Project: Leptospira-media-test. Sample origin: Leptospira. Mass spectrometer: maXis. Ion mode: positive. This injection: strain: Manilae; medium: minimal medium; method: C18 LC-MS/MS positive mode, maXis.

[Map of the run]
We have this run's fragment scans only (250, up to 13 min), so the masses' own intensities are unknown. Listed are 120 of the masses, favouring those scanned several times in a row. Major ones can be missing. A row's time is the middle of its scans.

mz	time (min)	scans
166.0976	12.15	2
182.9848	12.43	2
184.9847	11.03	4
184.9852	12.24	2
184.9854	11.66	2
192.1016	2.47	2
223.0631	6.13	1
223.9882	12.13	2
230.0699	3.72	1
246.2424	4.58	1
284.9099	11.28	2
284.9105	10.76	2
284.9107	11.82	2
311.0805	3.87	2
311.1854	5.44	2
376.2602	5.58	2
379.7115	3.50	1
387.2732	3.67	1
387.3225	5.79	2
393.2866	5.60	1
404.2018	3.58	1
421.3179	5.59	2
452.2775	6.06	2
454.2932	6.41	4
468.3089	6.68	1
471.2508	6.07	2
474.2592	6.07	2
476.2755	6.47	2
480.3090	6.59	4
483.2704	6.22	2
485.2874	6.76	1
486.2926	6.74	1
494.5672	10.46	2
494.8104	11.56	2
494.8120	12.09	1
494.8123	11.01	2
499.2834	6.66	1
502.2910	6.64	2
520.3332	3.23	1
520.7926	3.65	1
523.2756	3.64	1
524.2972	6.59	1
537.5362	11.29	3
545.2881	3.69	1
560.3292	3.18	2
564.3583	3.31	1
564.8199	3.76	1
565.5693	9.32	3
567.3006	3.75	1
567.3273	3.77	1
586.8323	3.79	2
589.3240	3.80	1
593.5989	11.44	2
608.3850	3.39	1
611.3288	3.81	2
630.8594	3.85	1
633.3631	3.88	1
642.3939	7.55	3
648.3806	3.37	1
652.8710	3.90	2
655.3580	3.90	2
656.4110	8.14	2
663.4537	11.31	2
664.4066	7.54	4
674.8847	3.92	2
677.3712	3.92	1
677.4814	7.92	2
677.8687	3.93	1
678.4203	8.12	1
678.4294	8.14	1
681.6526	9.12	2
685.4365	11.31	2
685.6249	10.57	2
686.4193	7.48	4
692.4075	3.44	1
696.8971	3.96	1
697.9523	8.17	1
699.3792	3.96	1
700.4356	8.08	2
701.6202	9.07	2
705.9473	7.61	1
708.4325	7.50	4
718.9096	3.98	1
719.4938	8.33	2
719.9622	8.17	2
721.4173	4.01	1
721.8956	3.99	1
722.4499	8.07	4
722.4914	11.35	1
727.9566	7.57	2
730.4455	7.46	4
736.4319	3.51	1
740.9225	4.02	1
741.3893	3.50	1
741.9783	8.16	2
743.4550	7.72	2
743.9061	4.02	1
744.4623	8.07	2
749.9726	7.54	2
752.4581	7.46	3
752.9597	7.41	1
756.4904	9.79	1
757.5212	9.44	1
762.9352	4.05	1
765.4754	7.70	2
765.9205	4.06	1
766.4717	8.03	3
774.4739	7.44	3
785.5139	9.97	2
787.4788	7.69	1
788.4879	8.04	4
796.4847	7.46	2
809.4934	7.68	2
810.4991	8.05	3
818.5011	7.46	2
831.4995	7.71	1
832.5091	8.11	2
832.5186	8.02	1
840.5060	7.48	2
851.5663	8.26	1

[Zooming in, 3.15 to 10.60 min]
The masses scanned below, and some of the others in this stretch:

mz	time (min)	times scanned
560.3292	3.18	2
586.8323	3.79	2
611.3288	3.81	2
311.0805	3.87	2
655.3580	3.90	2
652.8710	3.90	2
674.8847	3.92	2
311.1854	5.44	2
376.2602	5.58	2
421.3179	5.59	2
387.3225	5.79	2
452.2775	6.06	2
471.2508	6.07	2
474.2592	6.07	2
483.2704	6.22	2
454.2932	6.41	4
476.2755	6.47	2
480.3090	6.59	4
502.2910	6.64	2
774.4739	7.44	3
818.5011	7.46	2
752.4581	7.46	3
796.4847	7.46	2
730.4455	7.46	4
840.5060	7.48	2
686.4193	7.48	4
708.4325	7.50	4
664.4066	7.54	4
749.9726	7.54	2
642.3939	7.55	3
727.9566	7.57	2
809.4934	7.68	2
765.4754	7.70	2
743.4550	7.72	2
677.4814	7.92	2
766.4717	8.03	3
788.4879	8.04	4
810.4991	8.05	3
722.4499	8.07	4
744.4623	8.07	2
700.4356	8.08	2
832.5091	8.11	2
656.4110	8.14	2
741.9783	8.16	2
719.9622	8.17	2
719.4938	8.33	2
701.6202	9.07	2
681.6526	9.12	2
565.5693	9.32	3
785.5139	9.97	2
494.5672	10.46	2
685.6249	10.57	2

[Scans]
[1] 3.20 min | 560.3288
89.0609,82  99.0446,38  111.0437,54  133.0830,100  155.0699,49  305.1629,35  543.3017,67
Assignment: Losses from the precursor: NH3 to 543.3017. The ion is C24H50NO13+.

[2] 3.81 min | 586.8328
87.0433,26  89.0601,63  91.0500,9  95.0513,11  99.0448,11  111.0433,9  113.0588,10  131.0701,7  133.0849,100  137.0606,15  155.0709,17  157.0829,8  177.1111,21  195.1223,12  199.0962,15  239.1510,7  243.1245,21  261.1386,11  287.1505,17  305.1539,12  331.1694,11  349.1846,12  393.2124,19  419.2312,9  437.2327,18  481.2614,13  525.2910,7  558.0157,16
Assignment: Fragments with one fitting formula: 155.0709 C8H11O3+, 137.0606 C8H9O2+, 99.0448 C5H7O2+, 89.0601 C4H9O2+, 87.0433 C4H7O2+. Commonly read as 89.0601 (polyethylene glycol unit), though other structures fit. No confident formula. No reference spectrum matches.

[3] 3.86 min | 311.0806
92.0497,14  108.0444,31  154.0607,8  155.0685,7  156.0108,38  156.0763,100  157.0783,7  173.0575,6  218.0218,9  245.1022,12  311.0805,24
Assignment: Assigned product ions: 156.0763 C6H10N3O2+, 156.0108 C6H6NO2S+, 108.0444 C6H6NO+. [M+H]+ of C12H14N4O4S, probably Sulfadimethoxine, COc1cc(NS(=O)(=O)c2ccc(N)cc2)nc(OC)n1.
Chance of each structure for C12H14N4O4S [M+H]+:
- Sulfadimethoxine, COc1cc(NS(=O)(=O)c2ccc(N)cc2)nc(OC)n1 (0.79)
- sulphamoprine, COc1cc(OC)nc(NS(=O)(=O)c2ccc(N)cc2)n1 (0.09)
- Sulfadoxine, COc1ncnc(NS(=O)(=O)c2ccc(N)cc2)c1OC (0.05)
- none of these (0.07)

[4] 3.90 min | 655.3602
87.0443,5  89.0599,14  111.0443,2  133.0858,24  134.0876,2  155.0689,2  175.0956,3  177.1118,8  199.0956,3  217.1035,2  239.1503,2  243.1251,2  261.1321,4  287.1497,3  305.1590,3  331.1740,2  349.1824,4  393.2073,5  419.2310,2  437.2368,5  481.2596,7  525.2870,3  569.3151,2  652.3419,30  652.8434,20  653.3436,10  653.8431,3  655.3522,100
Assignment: Fragments with one fitting formula: 111.0443 C6H7O2+, 89.0599 C4H9O2+, 87.0443 C4H7O2+. Commonly read as 89.0599 (polyethylene glycol unit), though other structures fit. No confident formula. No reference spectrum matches.

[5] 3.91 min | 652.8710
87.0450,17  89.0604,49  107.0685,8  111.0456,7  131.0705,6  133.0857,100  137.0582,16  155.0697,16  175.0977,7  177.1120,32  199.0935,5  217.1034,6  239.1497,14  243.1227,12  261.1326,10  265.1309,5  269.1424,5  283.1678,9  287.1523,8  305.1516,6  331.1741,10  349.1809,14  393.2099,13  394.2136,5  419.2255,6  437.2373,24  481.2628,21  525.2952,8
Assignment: Fragments with one fitting formula: 131.0705 C6H11O3+, 89.0604 C4H9O2+, 87.0450 C4H7O2+. Commonly read as 89.0604 (polyethylene glycol unit), though other structures fit. No confident formula. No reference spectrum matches.

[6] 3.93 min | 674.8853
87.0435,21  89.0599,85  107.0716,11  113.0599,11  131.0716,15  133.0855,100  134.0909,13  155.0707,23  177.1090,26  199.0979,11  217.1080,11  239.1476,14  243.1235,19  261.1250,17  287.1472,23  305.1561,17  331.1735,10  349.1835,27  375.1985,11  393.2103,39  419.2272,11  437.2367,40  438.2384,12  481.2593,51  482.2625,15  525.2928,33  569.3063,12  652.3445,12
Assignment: Fragments with one fitting formula: 155.0707 C8H11O3+, 113.0599 C6H9O2+, 89.0599 C4H9O2+, 87.0435 C4H7O2+. Commonly read as 89.0599 (polyethylene glycol unit), though other structures fit. No confident formula. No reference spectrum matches.

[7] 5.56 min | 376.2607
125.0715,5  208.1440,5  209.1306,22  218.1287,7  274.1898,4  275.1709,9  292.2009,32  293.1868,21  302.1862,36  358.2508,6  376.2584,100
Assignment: Losses from the precursor: H2O to 358.2508. Tentatively CC(C)(C)C(=O)Nc1cc(NC(=O)C(C)(C)C)cc(NC(=O)C(C)(C)C)c1 (C21H33N3O3, [M+H]+).
Chance of each structure for C21H33N3O3 [M+H]+:
- CC(C)(C)C(=O)Nc1cc(NC(=O)C(C)(C)C)cc(NC(=O)C(C)(C)C)c1 (0.69)
- none of these (0.31)

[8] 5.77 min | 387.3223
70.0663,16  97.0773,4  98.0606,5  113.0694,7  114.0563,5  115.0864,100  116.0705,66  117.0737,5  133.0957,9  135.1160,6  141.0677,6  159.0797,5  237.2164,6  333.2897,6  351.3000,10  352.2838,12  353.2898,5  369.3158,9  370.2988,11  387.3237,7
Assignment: Losses from the precursor: H2O + NH3 to 352.2838, 2 H2O to 351.3000. Tentatively 3-hydroxyhexadecanoyl ornithine, CCCCCCCCCCCCCC(O)CC(=O)NC(CCCN)C(=O)O or a related isomer (C21H42N2O4, [M+H]+).

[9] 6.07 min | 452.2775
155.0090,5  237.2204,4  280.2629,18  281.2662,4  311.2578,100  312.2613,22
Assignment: [M+H]+ of LPE 16:1, C21H42NO7P (rule-based lipid annotation).

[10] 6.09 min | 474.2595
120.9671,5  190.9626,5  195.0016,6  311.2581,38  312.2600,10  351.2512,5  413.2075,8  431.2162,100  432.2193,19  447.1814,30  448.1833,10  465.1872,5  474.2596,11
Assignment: Appears at about the same time as scan 9, and together they fit one molecule, C21H42NO7P, as [M+H]+ there and [M+Na]+ here. A weak lead: LPE 16:1, C21H42NO7P, [M+Na]+.

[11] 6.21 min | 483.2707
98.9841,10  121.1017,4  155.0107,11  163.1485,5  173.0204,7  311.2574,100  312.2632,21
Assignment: Fragments: 311.2574 C19H35O3+, 155.0107 C3H8O5P+. A weak lead: LPG 16:1, C22H43O9P, [M+H]+.

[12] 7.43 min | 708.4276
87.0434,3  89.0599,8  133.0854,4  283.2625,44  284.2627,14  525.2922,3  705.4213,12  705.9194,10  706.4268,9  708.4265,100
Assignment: Fragments with one fitting formula: 89.0599 C4H9O2+, 87.0434 C4H7O2+. Commonly read as 89.0599 (polyethylene glycol unit), though other structures fit. No confident formula. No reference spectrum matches.

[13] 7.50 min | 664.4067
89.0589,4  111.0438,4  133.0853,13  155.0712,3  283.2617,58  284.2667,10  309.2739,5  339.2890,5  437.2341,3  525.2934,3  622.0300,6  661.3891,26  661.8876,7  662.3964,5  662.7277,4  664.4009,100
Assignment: Fragments with one fitting formula: 155.0712 C8H11O3+, 89.0589 C4H9O2+. No confident formula. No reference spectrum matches.

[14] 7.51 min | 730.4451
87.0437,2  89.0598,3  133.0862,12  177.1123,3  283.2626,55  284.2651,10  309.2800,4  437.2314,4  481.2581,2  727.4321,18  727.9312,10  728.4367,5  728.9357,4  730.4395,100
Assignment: Fragments with one fitting formula: 133.0862 C6H13O3+, 89.0598 C4H9O2+. Commonly read as 133.0862 (polyethylene glycol unit), though other structures fit. No confident formula. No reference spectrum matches.

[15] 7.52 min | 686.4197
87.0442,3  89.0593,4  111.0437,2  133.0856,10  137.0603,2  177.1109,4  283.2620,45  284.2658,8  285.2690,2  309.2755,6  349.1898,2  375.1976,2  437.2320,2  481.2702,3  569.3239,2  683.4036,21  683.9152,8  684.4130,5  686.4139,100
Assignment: Fragments with one fitting formula: 89.0593 C4H9O2+, 87.0442 C4H7O2+. No confident formula. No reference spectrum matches.

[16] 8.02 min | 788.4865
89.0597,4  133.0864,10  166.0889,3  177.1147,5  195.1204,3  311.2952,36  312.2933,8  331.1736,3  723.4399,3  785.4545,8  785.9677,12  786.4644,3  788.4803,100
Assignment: Fragments with one fitting formula: 133.0864 C6H13O3+, 89.0597 C4H9O2+. Commonly read as 133.0864 (polyethylene glycol unit), though other structures fit. No confident formula. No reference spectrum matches.

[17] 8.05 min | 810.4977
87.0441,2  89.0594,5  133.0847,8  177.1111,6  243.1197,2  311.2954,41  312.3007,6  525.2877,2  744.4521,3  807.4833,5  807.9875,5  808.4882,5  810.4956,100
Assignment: Fragments with one fitting formula: 89.0594 C4H9O2+, 87.0441 C4H7O2+. No confident formula. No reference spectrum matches.

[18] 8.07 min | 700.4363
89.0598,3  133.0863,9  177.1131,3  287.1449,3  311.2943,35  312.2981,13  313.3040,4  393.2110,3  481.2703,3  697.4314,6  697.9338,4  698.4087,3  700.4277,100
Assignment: Fragments with one fitting formula: 133.0863 C6H13O3+, 89.0598 C4H9O2+. Commonly read as 133.0863 (polyethylene glycol unit), though other structures fit. No confident formula. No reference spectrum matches.

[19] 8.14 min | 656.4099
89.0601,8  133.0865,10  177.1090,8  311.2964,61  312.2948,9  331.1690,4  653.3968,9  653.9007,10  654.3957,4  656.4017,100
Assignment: Fragments with one fitting formula: 133.0865 C6H13O3+, 89.0601 C4H9O2+. Commonly read as 133.0865 (polyethylene glycol unit), though other structures fit. No confident formula. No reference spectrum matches.

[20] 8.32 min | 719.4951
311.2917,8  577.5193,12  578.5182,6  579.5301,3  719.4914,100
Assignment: Tentatively CCCCCCCCCCCCCCCC(=O)OCCOCCOCCOCCOCCOCCOCCOCCOCCOCCO or a related isomer (C36H72O12, [M+Na]+). Another ion of the same compound would help confirm this.

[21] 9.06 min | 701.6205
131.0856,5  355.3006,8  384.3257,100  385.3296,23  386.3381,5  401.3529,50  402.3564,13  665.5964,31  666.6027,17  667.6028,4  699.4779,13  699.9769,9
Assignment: Losses from the precursor: 2 H2O to 665.5964. Tentative composition C44H81N2O4+. Class: Fatty Acyls.
Chance of each structure for C44H80N2O4 [M+H]+:
- CCCCCCC(O)CCCCCCCCCCC(=O)NCc1cccc(CNC(=O)CCCCCCCCCCC(O)CCCCCC)c1 (0.28)
- CCCCCCC(O)CCCCCCCCCCC(=O)NCc1ccc(CNC(=O)CCCCCCCCCCC(O)CCCCCC)cc1 (0.17)
- CCCCCCCC(O)CCCCCCCCCC(=O)NCc1cccc(CNC(=O)CCCCCCCCCC(O)CCCCCCC)c1 (0.03)
- none of these (0.52)

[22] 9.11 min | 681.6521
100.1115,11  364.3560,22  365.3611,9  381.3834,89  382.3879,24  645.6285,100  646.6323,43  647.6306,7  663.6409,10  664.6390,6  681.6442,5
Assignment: Losses from the precursor: 2 H2O to 645.6285. Tentatively CCCCCCC(O)CCCCCCCCCCC(=O)NCCCCCCNC(=O)CCCCCCCCCCC(O)CCCCCC or a related isomer (C42H84N2O4, [M+H]+). Class: Fatty Acyls.

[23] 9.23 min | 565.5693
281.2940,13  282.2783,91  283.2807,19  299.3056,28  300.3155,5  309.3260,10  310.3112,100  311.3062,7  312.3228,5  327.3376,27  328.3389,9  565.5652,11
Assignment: [M+H]+ of C36H72N2O2; probably N-[2-(hexadecanoylamino)ethyl]octadecanamide, CCCCCCCCCCCCCCCCCC(=O)NCCNC(=O)CCCCCCCCCCCCCCC or a near isomer. Class: Fatty Acyls.

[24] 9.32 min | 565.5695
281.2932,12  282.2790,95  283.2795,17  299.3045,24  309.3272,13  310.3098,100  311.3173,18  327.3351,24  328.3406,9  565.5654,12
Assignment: [M+H]+ of C36H72N2O2; probably N-[2-(hexadecanoylamino)ethyl]octadecanamide, CCCCCCCCCCCCCCCCCC(=O)NCCNC(=O)CCCCCCCCCCCCCCC or a near isomer.

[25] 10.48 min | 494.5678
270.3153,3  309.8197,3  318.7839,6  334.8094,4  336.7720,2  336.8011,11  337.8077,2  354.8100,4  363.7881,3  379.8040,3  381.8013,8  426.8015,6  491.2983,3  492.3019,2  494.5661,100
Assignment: Reads as inorganic or metal-containing ion. This scan alone may not settle the call.

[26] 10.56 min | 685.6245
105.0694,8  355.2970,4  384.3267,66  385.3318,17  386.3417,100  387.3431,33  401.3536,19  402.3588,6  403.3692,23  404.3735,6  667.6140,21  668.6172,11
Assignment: Losses from the precursor: H2O to 667.6140. Tentative composition C44H81N2O3+.
Chance of each structure for C44H80N2O3 [M+H]+:
- CCCCCCCCCCCCCCCCCC(=O)NCc1cccc(CNC(=O)CCCCCCCCCCC(O)CCCCCC)c1 (0.26)
- none of these (0.74)

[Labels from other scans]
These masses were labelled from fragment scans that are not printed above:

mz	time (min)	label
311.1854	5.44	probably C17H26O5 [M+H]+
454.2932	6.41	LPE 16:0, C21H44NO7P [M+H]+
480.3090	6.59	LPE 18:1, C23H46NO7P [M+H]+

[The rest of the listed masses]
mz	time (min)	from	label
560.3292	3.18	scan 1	C24H50NO13+, in a PEG-type series, so probably a contaminant
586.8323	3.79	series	probably an ethoxylated polymer, in a series 44.026 Da apart in neutral mass
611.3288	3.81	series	probably an ethoxylated polymer, in a series 44.026 Da apart in neutral mass
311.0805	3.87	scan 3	likely Sulfadimethoxine, C12H14N4O4S [M+H]+, often an added standard
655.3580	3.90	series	probably an ethoxylated polymer, in a series 44.026 Da apart in neutral mass
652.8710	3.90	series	probably an ethoxylated polymer, in a series 44.026 Da apart in neutral mass
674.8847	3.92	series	probably an ethoxylated polymer, in a series 44.026 Da apart in neutral mass
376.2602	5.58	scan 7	tentatively CC(C)(C)C(=O)Nc1cc(NC(=O)C(C)(C)C)cc(NC(=O)C(C)(C)C)c1, C21H33N3O3 [M+H]+, usually a lab contaminant
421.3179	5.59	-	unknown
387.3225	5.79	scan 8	tentatively 3-hydroxyhexadecanoyl ornithine or an isomer, C21H42N2O4 [M+H]+
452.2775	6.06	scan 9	LPE 16:1, C21H42NO7P [M+H]+
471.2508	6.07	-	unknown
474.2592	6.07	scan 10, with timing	probably [M+Na]+ of the molecule that gives 452.2775 (LPE 16:1)
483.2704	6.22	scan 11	tentatively LPG 16:1, C22H43O9P [M+H]+
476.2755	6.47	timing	probably [M+Na]+ of the molecule that gives 454.2932 (LPE 16:0)
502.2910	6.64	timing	probably [M+Na]+ of the molecule that gives 480.3090 (LPE 18:1)
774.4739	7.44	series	probably an ethoxylated polymer, in a series 44.026 Da apart in neutral mass
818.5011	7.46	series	probably an ethoxylated polymer, in a series 44.026 Da apart in neutral mass
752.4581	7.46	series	probably an ethoxylated polymer, in a series 44.026 Da apart in neutral mass
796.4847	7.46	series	probably an ethoxylated polymer, in a series 44.026 Da apart in neutral mass
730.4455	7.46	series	probably an ethoxylated polymer, in a series 44.026 Da apart in neutral mass
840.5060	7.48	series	probably an ethoxylated polymer, in a series 44.026 Da apart in neutral mass
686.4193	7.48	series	probably an ethoxylated polymer, in a series 44.026 Da apart in neutral mass
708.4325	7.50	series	probably an ethoxylated polymer, in a series 44.026 Da apart in neutral mass
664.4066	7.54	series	probably an ethoxylated polymer, in a series 44.026 Da apart in neutral mass
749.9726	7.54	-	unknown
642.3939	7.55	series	probably an ethoxylated polymer, in a series 44.026 Da apart in neutral mass
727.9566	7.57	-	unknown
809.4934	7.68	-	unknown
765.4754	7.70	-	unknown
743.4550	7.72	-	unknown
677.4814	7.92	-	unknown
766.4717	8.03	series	probably an ethoxylated polymer, in a series 44.026 Da apart in neutral mass
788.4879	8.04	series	probably an ethoxylated polymer, in a series 44.026 Da apart in neutral mass
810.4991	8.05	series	probably an ethoxylated polymer, in a series 44.026 Da apart in neutral mass
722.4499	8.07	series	probably an ethoxylated polymer, in a series 44.026 Da apart in neutral mass
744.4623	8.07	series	probably an ethoxylated polymer, in a series 44.026 Da apart in neutral mass
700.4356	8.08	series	probably an ethoxylated polymer, in a series 44.026 Da apart in neutral mass
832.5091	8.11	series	probably an ethoxylated polymer, in a series 44.026 Da apart in neutral mass
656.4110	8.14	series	probably an ethoxylated polymer, in a series 44.026 Da apart in neutral mass
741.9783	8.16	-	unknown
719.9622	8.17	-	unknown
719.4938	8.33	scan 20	tentatively CCCCCCCCCCCCCCCC(=O)OCCOCCOCCOCCOCCOCCOCCOCCOCCOCCO or an isomer, C36H72O12 [M+Na]+, usually a lab contaminant
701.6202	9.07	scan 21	tentatively C44H81N2O4+
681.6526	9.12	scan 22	tentatively CCCCCCC(O)CCCCCCCCCCC(=O)NCCCCCCNC(=O)CCCCCCCCCCC(O)CCCCCC or an isomer, C42H84N2O4 [M+H]+, usually a lab contaminant
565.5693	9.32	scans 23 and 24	likely N-[2-(hexadecanoylamino)ethyl]octadecanamide or an isomer, C36H72N2O2 [M+H]+, usually a lab contaminant
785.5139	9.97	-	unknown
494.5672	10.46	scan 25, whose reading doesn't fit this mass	unknown
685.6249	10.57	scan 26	tentatively C44H81N2O3+

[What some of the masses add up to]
- At 6.06 min, 2 masses probably come from one molecule, LPE 16:1 (C21H42NO7P): 452.2775 [M+H]+ and 474.2592 [M+Na]+.
- At 6.41 min, 2 masses probably come from one molecule, LPE 16:0 (C21H44NO7P): 454.2932 [M+H]+ and 476.2755 [M+Na]+.
- At 6.59 min, 2 masses probably come from one molecule, LPE 18:1 (C23H46NO7P): 480.3090 [M+H]+ and 502.2910 [M+Na]+.